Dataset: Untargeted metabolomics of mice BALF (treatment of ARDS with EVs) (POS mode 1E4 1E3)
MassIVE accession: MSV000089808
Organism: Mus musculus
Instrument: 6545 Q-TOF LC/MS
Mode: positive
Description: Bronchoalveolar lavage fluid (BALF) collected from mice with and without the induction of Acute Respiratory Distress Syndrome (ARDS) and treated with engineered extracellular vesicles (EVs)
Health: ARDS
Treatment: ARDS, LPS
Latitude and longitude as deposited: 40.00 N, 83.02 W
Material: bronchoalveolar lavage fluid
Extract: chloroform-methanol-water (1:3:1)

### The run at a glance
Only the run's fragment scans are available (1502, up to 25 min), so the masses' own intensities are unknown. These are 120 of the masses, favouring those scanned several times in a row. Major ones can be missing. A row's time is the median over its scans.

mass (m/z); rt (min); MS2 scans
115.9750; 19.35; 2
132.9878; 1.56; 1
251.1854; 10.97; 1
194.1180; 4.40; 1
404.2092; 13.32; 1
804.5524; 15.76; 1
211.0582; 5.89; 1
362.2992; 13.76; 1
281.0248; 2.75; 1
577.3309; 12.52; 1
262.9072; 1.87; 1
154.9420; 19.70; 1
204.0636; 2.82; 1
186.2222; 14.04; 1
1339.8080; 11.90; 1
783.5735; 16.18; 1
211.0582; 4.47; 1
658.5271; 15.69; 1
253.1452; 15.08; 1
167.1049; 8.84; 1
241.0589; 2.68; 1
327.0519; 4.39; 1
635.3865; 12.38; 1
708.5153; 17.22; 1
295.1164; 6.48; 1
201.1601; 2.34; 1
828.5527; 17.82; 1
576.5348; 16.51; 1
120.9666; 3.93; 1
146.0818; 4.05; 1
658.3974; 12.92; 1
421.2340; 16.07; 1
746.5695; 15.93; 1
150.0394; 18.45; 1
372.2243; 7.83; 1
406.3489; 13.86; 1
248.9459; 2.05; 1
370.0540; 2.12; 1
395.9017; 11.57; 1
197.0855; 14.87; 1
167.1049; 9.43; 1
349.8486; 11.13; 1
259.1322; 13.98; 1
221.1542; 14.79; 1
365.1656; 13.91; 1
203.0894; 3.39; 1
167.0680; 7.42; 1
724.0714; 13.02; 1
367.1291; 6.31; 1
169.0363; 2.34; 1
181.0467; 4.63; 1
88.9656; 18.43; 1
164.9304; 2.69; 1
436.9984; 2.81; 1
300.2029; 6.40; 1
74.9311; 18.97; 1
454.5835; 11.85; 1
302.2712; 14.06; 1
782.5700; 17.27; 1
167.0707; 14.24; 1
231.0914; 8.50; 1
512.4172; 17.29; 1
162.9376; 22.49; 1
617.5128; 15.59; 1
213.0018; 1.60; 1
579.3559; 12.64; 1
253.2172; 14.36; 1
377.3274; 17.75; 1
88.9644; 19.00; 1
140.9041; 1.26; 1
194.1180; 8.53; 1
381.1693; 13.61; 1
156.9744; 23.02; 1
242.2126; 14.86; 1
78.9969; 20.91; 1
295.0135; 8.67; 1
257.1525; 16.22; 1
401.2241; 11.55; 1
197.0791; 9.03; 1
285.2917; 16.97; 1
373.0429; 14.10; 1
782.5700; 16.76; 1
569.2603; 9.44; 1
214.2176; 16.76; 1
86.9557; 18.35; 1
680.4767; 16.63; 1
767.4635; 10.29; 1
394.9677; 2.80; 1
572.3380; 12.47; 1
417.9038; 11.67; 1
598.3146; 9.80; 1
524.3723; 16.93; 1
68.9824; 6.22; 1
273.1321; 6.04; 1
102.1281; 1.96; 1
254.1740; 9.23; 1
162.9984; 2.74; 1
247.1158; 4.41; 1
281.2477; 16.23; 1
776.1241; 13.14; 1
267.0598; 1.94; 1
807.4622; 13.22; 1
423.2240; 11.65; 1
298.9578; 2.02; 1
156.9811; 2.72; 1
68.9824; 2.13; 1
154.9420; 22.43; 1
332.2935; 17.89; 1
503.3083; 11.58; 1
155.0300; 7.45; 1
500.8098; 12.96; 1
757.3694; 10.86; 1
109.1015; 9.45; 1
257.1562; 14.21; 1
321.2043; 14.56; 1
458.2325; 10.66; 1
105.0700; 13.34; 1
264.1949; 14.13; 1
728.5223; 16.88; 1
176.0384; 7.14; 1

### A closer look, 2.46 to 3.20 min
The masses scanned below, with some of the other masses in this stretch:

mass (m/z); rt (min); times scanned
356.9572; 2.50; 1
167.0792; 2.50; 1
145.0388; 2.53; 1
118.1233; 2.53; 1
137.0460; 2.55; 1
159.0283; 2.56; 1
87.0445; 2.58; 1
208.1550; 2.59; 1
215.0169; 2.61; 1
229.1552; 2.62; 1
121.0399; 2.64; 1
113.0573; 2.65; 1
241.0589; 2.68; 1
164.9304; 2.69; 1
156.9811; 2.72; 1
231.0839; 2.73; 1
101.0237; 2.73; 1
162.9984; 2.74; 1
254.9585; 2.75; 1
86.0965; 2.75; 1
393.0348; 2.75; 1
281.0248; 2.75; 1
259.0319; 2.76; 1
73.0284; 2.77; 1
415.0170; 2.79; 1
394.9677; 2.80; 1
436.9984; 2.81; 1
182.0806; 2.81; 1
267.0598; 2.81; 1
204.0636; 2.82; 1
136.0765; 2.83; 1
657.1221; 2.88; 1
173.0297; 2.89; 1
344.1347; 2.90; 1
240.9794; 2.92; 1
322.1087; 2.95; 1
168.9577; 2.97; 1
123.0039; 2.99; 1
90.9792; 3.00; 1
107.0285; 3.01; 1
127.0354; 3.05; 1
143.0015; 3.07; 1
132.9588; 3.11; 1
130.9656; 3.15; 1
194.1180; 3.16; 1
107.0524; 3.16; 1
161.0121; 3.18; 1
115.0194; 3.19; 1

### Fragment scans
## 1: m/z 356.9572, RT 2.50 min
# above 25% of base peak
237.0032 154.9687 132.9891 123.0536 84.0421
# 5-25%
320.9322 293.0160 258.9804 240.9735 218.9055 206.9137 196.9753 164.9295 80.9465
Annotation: Reads as inorganic or metal-containing ion. A better scan would help confirm this. (p = 0.73)

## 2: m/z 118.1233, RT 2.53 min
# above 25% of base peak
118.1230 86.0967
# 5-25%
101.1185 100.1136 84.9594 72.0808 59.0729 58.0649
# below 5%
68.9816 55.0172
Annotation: Ion formula C6H16NO+; adduct and structure open. (p = 1.00).
Peak assignments: m/z 58.0649 C3H8N+ (C3H8O lost); m/z 72.0808 C4H10N+ (C2H6O lost); m/z 86.0967 C5H12N+ (CH4O lost); m/z 118.1230 C6H16NO+ precursor
Chance of each structure for C6H15NO [M+H]+: N,N-diethylethanamine oxide, CC[N+]([O-])(CC)CC (0.10); not listed (0.90)

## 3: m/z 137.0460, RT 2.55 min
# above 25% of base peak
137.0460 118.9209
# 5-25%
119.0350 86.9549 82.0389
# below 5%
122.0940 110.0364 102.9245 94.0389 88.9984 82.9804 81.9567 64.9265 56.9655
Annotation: Ion formula probably C5H5N4O+. This spectrum alone may not be enough to confirm it.

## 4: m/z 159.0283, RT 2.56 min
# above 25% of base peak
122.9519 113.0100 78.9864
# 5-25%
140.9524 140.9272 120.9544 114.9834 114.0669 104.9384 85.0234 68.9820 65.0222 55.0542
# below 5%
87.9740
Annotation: Ion formula probably C5H4N4NaO+. Much of the strong signal is not assigned to this ion.

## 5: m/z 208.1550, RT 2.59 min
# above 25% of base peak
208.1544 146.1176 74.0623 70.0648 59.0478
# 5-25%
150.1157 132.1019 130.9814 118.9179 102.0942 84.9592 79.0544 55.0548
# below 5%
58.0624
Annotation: Ion formula C9H22NO4+; adduct and structure open. (p = 1.00).
Peak assignments: m/z 55.0548 C4H7+; m/z 59.0478 C3H7O+; m/z 70.0648 C4H8N+; m/z 79.0544 C6H7+; m/z 132.1019 C6H14NO2+ (C3H8O2 lost); m/z 146.1176 C7H16NO2+ (C2H6O2 lost); m/z 208.1544 C9H22NO4+ precursor
Chance of each structure for C9H22NO4 [M]+: tris(2-hydroxyethyl)-(2-hydroxypropyl)azanium, CC(O)C[N+](CCO)(CCO)CCO (0.19); not listed (0.81)

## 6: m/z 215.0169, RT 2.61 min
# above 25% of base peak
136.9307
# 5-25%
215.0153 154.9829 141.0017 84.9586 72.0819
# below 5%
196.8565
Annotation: Ion formula probably C6H8NaO7+. This ion alone may not settle the call. Much of the strong signal is not assigned to this ion.

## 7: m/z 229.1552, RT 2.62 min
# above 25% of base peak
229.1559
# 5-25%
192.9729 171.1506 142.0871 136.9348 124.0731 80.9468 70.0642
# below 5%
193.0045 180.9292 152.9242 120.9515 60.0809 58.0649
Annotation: Ion formula probably C11H21N2O3+. (p = 0.55).
Peak assignments: m/z 60.0809 C3H10N+; m/z 70.0642 C4H8N+; m/z 142.0871 C7H12NO2+ (C4H9NO lost); m/z 171.1506 C9H19N2O+ (C2H2O2 lost); m/z 229.1559 C11H21N2O3+ precursor

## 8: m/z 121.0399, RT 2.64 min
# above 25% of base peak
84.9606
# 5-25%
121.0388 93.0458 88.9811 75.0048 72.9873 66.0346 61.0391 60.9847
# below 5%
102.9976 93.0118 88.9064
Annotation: Ion formula C6H5N2O+; adduct and structure open. Much of the strong signal is not assigned to this ion.

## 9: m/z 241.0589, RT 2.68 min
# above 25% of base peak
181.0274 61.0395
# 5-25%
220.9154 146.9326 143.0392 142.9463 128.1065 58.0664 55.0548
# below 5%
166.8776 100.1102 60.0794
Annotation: Unassigned.

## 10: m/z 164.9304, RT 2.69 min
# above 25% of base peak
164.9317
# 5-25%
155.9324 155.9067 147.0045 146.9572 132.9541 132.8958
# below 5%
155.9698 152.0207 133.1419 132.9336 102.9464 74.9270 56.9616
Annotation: Reads as inorganic or metal-containing ion. A better scan would help confirm this. (p = 0.75)

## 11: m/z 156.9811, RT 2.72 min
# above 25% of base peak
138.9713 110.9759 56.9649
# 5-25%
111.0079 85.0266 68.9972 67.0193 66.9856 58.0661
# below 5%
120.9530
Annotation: Reads as inorganic or metal-containing ion. (p = 0.80)

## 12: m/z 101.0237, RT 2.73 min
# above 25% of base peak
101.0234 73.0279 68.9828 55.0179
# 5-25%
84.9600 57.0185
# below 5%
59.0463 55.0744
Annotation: Ion formula C4H5O3+; adduct and structure open. (p = 1.00).
Peak assignments: m/z 55.0179 C3H3O+ (CH2O2 lost); m/z 73.0279 C3H5O2+ (CO lost); m/z 101.0234 C4H5O3+ precursor

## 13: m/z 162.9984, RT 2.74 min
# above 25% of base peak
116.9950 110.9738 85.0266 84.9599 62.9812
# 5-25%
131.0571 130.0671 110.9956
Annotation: Reads as inorganic or metal-containing ion. A better scan would help confirm this. (p = 0.76)

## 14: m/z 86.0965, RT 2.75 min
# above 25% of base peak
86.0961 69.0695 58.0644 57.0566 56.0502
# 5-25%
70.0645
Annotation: C5H12N+; most likely C5H11N as [M+H]+. No structure assigned. (p = 0.91).
Peak assignments: m/z 56.0502 C3H6N+ (C2H6 lost); m/z 58.0644 C3H8N+ (C2H4 lost); m/z 69.0695 C5H9+ (NH3 lost); m/z 70.0645 C4H8N+ (CH4 lost); m/z 86.0961 C5H12N+ precursor
Chance of each structure for C5H11N [M+H]+: pentan-2-imine, CCCC(C)=N (0.12); 2-methylbutan-1-imine, CCC(C)C=N (0.07); not listed (0.81)

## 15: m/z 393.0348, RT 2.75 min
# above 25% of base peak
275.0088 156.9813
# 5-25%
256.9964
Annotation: Candidate ion formulas, none certain: C11H13N4O10S+ 0.25.

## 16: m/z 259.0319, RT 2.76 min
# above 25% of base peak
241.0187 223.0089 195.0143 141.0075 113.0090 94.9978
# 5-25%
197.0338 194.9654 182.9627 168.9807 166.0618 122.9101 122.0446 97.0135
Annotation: Precursor loses 2 H2O to 223.0089, CH2O2 + H2O to 195.0143. Candidate ion formulas, none certain: C7H7N4O7+ 0.25.

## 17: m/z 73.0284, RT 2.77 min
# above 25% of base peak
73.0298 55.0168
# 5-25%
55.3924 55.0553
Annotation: Ion formula C3H5O2+; adduct and structure open. May be an in-source fragment. (p = 0.99).
Peak assignments: m/z 55.0168 C3H3O+ (H2O lost); m/z 73.0298 C3H5O2+ precursor

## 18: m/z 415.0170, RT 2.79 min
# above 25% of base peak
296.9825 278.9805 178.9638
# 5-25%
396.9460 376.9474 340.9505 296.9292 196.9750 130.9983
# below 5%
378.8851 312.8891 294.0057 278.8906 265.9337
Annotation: Reads as inorganic or metal-containing ion. (p = 0.80)

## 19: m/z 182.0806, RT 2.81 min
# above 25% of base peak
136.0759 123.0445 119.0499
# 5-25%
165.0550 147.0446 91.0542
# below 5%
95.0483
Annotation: Neutral formula C9H11NO3 ([M+H]+); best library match Tyrosine, SMILES NC(Cc1ccc(O)cc1)C(=O)O.
Peak assignments: m/z 91.0542 C7H7+ (C2H5NO3 lost); m/z 95.0483 C6H7O+ (C3H5NO2 lost); m/z 119.0499 C8H7O+ (CH5NO2 lost); m/z 123.0445 C7H7O2+ (C2H5NO lost); m/z 136.0759 C8H10NO+ (CH2O2 lost); m/z 147.0446 C9H7O2+ (H2O + NH3 lost); m/z 165.0550 C9H9O3+ (NH3 lost)

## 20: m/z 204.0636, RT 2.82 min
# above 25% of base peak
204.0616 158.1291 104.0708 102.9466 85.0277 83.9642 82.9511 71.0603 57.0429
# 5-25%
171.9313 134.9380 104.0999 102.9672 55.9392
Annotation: Appears at about the same time as scan 19, and the two masses fit one molecule, C9H11NO3, as [M+H]+ there and [M+Na]+ here. The ion is then C9H11NNaO3+.

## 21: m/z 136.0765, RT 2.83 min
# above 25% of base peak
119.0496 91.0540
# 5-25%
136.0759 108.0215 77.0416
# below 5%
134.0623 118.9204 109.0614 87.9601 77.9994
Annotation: Ion formula C8H10NO+; adduct and structure open. A better scan would help confirm this. (p = 0.98).
Peak assignments: m/z 91.0540 C7H7+ (CH3NO lost); m/z 119.0496 C8H7O+ (NH3 lost); m/z 136.0759 C8H10NO+ precursor

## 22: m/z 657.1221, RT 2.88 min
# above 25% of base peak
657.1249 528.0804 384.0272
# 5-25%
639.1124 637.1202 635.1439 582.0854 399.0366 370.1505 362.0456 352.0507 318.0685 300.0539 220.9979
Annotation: Level 4: C23H27F2N2O18+.
Peak assignments: m/z 318.0685 C8H16NO12+; m/z 528.0804 C18H20F2NO15+; m/z 637.1202 C23H26FN2O18+ (HF lost); m/z 639.1124 C23H25F2N2O17+ (H2O lost); m/z 657.1249 C23H27F2N2O18+ precursor

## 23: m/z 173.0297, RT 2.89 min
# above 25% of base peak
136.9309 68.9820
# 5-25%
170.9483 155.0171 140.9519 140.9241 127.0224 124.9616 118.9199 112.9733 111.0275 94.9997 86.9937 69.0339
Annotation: Reads as inorganic or metal-containing ion. (p = 0.80)

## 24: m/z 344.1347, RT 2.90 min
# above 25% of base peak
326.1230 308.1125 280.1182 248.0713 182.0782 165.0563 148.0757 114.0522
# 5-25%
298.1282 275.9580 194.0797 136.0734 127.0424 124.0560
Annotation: C15H22NO8+; most likely C15H21NO8 as [M+H]+. No structure assigned. (p = 0.75).
Peak assignments: m/z 148.0757 C9H10NO+; m/z 194.0797 C10H12NO3+; m/z 280.1182 C14H18NO5+ (CH2O2 + H2O lost); m/z 298.1282 C14H20NO6+ (CH2O2 lost); m/z 308.1125 C15H18NO6+ (2 H2O lost); m/z 326.1230 C15H20NO7+ (H2O lost)
Chance of each structure for C15H21NO8 [M+H]+: O=C(O)C(Cc1ccc(O)cc1)NCC(=O)C(O)C(O)C(O)CO (0.22); N-(1-deoxy-fructopyranos-1-yl)-tyrosine betaine, O=C(O)C(Cc1ccc(O)cc1)NCC1(O)OCC(O)C(O)C1O (0.10); N-Fructosyl tyrosine, O=C(O)C(Cc1ccc(O)cc1)NCC1(O)OC(CO)C(O)C1O (0.07); not listed (0.61)

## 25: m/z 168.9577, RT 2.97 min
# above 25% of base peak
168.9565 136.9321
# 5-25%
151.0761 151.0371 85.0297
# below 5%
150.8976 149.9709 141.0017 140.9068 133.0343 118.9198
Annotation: Reads as inorganic or metal-containing ion. (p = 0.80)

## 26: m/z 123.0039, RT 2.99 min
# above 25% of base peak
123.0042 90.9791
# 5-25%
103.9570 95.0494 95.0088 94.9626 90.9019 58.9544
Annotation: Reads as inorganic or metal-containing ion. (p = 0.80)

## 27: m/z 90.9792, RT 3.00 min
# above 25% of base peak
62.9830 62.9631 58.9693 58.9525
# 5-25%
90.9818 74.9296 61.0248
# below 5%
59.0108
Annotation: Reads as inorganic or metal-containing ion. (p = 0.80)

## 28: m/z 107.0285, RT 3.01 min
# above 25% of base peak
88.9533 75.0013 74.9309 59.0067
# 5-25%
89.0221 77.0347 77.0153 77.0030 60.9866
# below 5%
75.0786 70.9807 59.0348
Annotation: Precursor loses CH4O to 75.0013.

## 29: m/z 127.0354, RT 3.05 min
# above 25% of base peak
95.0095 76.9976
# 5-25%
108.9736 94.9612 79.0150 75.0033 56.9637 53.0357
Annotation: Reads as magnesium adduct ion (MgC3H7N2O2+). A better scan would help confirm this. (p = 0.60)

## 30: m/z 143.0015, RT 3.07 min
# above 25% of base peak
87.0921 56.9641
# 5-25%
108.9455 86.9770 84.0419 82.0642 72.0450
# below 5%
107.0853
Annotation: Unassigned.

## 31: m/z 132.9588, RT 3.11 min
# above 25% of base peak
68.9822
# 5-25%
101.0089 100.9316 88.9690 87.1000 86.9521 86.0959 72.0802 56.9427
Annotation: Reads as inorganic or metal-containing ion. (p = 0.80)

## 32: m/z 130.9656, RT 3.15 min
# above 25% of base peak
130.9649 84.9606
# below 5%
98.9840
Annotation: Reads as inorganic or metal-containing ion. (p = 0.80)

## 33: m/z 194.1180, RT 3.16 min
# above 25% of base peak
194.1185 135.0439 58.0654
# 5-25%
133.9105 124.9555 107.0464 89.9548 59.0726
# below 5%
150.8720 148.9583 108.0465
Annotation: Ion formula C11H16NO2+; adduct and structure open. A better scan would help confirm this. (p = 0.98).
Peak assignments: m/z 58.0654 C3H8N+; m/z 135.0439 C8H7O2+ (C3H9N lost); m/z 194.1185 C11H16NO2+ precursor
Chance of each structure for C11H16NO2 [M]+: (4-carboxyphenyl)methyl-trimethylazanium, C[N+](C)(C)Cc1ccc(C(=O)O)cc1 (0.47); (3-carboxyphenyl)methyl-trimethylazanium, C[N+](C)(C)Cc1cccc(C(=O)O)c1 (0.04); not listed (0.49)

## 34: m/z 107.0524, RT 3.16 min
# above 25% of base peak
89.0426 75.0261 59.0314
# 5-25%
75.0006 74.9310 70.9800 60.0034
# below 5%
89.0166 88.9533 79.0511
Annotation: Ion formula probably C4H11OS+. (p = 0.51).
Peak assignments: m/z 75.0261 C3H7S+ (CH4O lost); m/z 89.0426 C4H9S+ (H2O lost)
Chance of each structure for C4H10OS [M+H]+: Methionol, CSCCCO (0.35); not listed (0.65)

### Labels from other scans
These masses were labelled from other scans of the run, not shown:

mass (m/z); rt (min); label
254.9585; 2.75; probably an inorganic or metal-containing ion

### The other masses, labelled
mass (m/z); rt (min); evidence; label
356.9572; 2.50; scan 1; probably an inorganic or metal-containing ion
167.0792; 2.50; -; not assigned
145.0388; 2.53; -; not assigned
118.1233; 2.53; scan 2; C6H16NO+
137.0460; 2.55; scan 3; tentatively C5H5N4O+
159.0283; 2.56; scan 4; tentatively C5H4N4NaO+ (the spectrum may be mixed)
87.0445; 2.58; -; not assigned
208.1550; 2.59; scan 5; C9H22NO4+
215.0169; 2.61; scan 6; tentatively C6H8NaO7+ (the spectrum may be mixed)
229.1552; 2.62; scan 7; tentatively C11H21N2O3+
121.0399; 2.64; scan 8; probably C6H5N2O+ (the spectrum may be mixed)
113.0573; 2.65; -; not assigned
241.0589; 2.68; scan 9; not assigned
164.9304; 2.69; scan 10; probably an inorganic or metal-containing ion
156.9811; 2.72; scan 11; probably an inorganic or metal-containing ion
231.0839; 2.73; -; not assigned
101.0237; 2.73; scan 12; C4H5O3+
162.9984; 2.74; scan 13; probably an inorganic or metal-containing ion
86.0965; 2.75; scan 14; probably C5H11N [M+H]+
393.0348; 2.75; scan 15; not assigned
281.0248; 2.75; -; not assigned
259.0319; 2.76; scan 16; not assigned
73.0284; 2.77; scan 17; C3H5O2+
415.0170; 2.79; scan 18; probably an inorganic or metal-containing ion
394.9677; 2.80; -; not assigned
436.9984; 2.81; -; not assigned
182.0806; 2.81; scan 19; putatively Tyrosine, C9H11NO3 [M+H]+
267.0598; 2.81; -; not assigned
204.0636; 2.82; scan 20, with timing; probably [M+Na]+ of the molecule that gives 182.0806 (putatively Tyrosine)
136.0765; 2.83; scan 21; probably C8H10NO+
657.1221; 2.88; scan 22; C23H27F2N2O18+
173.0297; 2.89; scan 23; probably an inorganic or metal-containing ion
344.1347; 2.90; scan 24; probably C15H21NO8 [M+H]+
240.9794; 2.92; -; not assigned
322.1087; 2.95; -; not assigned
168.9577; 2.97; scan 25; probably an inorganic or metal-containing ion
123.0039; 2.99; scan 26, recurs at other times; probably an inorganic or metal-containing ion (perhaps background, or a peak's tail)
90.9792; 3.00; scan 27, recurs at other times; probably an inorganic or metal-containing ion (perhaps background, or a peak's tail)
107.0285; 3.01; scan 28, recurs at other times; not assigned (perhaps background, or a peak's tail)
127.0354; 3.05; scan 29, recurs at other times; probably a magnesium adduct ion (perhaps background, or a peak's tail)
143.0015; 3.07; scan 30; not assigned
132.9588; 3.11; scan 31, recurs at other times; probably an inorganic or metal-containing ion (perhaps background, or a peak's tail)
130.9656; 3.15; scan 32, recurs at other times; probably an inorganic or metal-containing ion (perhaps background, or a peak's tail)
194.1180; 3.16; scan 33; probably C11H16NO2+
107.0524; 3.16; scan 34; tentatively C4H11OS+
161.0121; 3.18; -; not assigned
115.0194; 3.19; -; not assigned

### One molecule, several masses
- At 2.81 min, 2 masses probably come from one molecule, putatively Tyrosine (C9H11NO3): 182.0806 [M+H]+ and 204.0636 [M+Na]+.